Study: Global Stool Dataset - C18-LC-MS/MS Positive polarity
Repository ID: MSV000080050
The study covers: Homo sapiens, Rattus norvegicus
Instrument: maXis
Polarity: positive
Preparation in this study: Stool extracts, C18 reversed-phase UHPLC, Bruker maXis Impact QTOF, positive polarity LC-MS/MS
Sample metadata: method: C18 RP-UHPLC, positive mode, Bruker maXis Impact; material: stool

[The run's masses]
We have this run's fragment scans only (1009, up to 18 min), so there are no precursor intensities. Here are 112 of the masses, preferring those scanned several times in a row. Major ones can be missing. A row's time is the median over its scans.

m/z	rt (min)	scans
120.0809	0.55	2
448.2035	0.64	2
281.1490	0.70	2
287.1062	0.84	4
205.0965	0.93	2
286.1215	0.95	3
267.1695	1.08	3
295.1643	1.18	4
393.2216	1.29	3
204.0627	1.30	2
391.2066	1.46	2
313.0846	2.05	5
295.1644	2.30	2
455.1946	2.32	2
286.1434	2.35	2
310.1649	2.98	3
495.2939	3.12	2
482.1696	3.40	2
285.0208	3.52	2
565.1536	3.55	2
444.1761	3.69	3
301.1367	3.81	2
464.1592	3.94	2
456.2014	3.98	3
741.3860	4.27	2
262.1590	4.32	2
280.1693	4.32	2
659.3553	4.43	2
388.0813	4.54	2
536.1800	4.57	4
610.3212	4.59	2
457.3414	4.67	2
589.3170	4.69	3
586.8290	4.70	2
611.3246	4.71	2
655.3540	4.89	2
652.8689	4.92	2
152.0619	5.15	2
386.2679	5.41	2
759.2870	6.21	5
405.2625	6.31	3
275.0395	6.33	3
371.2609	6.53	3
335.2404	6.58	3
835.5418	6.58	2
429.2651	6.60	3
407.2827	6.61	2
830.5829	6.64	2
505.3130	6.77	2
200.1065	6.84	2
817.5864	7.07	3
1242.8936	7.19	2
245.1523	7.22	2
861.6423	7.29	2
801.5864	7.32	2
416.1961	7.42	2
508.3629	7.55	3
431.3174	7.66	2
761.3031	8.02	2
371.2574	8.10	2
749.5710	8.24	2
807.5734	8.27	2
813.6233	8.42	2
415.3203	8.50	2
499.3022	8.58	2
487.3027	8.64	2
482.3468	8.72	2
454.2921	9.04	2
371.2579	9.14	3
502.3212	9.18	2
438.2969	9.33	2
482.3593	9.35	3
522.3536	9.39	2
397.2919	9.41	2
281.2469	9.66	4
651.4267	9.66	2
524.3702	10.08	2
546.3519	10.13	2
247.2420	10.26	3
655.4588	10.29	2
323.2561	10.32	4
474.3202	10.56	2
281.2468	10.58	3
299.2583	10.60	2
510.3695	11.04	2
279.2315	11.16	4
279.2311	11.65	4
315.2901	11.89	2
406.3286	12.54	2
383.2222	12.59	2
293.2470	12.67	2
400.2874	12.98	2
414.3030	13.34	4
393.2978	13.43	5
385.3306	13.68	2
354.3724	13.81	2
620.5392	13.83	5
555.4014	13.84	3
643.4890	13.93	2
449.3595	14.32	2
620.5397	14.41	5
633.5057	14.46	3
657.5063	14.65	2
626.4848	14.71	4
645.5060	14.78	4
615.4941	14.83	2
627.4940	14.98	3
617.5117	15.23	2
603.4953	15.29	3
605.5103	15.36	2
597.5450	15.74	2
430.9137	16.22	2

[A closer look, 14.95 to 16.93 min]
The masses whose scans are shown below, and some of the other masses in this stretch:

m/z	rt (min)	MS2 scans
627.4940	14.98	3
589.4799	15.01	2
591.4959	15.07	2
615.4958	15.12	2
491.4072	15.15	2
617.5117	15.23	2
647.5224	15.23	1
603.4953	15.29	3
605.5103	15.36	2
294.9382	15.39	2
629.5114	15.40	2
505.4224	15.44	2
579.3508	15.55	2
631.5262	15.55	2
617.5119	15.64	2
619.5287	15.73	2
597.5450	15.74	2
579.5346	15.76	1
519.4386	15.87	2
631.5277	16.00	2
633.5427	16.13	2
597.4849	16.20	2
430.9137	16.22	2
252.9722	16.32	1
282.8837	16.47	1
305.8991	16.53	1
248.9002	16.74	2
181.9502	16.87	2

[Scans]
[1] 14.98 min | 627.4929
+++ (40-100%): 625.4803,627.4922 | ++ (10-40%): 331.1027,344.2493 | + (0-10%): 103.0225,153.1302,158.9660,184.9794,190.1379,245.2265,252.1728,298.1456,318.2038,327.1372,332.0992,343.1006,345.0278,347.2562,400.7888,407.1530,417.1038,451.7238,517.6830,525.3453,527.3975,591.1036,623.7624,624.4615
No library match. Formula candidates: C35H67N2O7+, score 0.09.

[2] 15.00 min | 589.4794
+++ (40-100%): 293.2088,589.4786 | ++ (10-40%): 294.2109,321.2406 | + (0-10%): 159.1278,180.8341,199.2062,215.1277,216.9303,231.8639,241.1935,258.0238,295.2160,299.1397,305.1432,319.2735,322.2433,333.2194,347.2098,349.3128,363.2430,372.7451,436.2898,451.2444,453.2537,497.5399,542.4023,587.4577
Tentative composition C35H66NaO5+.
Annotated peaks: 199.2062 C13H27O+; 215.1277 C11H19O4+; 589.4786 precursor

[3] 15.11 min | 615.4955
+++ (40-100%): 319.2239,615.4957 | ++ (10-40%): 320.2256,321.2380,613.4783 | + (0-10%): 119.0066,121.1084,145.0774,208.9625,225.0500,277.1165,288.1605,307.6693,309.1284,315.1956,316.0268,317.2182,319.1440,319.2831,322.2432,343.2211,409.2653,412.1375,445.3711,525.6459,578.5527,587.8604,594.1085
Tentative composition C37H68NaO5+.
Annotated peaks: 319.2831 C18H39O4+; 321.2380 C18H34NaO3+; 615.4957 precursor

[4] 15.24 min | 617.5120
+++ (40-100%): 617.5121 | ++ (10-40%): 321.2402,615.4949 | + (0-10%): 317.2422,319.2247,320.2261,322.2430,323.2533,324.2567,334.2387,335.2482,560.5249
Tentative composition C37H70NaO5+.
Annotated peaks: 317.2422 C19H34NaO2+; 323.2533 C18H36NaO3+; 617.5121 precursor

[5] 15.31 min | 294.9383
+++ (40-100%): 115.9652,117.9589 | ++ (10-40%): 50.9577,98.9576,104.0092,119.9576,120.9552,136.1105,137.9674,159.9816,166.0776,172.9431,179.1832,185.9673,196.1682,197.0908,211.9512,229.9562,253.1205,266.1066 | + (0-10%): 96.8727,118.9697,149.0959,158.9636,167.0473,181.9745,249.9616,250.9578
Reads as salt cluster ion.

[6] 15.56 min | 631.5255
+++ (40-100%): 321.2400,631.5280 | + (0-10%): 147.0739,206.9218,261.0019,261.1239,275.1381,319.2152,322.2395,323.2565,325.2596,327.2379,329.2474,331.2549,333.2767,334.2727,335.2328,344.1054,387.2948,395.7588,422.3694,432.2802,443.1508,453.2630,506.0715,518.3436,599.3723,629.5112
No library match. Formula candidates: C35H71N2O7+, score 0.19.

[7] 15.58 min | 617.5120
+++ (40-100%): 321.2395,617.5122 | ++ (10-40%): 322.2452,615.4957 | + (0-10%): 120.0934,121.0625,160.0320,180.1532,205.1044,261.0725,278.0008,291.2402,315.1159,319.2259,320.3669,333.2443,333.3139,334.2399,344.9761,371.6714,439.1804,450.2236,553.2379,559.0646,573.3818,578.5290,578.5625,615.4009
Tentative composition C37H70NaO5+. A better scan would help confirm this.
Annotated peaks: 319.2259 C20H31O3+; 617.5122 precursor

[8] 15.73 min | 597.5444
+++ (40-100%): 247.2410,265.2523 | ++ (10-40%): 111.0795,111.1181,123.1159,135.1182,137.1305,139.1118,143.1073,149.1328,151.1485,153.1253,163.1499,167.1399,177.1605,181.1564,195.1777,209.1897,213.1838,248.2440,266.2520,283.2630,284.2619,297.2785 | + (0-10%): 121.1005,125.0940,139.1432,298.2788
Likely formula C37H72O5 ([M+H]+, ion C37H73O5+).
Candidates for C37H72O5 [M+H]+, with the chance of each: (18-methoxy-18-oxooctadecan-7-yl) 12-hydroxyoctadecanoate, CCCCCCC(O)CCCCCCCCCCC(=O)OC(CCCCCC)CCCCCCCCCCC(=O)OC, p=26%; something else, p=74%
Annotated peaks: 111.0795 C7H11O+; 121.1005 C9H13+; 123.1159 C9H15+; 139.1118 C9H15O+; 143.1073 C8H15O2+; 149.1328 C11H17+; 151.1485 C11H19+; 209.1897 C14H25O+; 213.1838 C13H25O2+; 247.2410 C18H31+; 265.2523 C18H33O+; 283.2630 C18H35O2+; 297.2785 C19H37O2+

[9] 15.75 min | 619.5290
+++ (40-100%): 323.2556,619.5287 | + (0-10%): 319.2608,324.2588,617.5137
Comes out with scan 8, and together they fit one molecule, C37H72O5, as [M+H]+ there and [M+Na]+ here. So this ion is probably C37H72NaO5+.

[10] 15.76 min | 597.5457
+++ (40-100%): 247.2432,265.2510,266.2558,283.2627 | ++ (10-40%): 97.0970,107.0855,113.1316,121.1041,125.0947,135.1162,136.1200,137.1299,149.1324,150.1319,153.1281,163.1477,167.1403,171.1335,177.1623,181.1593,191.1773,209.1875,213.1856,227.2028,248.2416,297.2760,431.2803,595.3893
Tentative composition C37H73O5+.

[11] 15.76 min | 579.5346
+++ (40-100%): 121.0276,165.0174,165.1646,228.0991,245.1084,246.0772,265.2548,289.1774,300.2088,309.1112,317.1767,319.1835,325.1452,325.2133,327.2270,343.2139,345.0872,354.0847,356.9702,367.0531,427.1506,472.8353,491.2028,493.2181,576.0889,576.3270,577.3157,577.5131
Tentative composition C37H71O4+. Another ion of the same compound would help confirm this.

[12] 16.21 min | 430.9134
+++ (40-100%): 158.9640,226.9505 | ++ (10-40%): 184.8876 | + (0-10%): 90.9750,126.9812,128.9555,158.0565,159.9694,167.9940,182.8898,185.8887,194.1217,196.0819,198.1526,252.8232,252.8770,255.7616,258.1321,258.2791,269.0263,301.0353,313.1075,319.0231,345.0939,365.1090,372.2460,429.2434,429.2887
Reads as salt cluster ion. A better scan would help confirm this.

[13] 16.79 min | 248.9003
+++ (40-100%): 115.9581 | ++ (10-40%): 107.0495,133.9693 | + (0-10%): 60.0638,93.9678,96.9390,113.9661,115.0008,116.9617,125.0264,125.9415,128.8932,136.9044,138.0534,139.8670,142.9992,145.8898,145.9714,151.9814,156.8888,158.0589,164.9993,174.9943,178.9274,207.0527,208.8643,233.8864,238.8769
Reads as inorganic or metal-containing ion.

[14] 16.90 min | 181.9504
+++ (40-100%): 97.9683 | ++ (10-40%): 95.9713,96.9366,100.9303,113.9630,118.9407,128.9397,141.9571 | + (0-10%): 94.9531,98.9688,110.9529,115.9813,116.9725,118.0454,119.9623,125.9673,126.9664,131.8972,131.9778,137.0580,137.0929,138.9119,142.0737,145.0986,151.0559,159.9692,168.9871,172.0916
Reads as inorganic or metal-containing ion.

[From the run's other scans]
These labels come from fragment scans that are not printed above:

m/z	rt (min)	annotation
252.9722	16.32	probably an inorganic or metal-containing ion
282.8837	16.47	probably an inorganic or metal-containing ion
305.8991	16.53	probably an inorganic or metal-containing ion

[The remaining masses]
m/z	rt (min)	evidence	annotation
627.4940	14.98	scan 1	unlabelled
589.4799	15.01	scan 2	tentatively C35H66NaO5+
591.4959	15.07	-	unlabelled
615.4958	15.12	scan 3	tentatively C37H68NaO5+
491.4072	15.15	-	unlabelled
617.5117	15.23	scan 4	tentatively C37H70NaO5+
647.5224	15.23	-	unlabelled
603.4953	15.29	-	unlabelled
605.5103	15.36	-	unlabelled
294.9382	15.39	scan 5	probably a salt cluster ion
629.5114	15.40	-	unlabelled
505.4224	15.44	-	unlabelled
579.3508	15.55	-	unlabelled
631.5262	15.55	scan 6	unlabelled
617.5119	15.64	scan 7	tentatively C37H70NaO5+
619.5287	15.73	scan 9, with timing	probably [M+Na]+ of the molecule that gives 597.5450 (C37H72O5)
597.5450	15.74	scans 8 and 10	probably C37H72O5 [M+H]+
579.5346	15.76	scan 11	tentatively C37H71O4+
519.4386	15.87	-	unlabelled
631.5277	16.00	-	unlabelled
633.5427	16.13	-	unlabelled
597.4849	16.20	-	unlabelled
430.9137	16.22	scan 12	probably a salt cluster ion
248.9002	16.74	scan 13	probably an inorganic or metal-containing ion
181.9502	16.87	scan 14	probably an inorganic or metal-containing ion

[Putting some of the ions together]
- At 15.74 min, 2 masses probably come from one molecule, C37H72O5: 597.5450 [M+H]+ and 619.5287 [M+Na]+.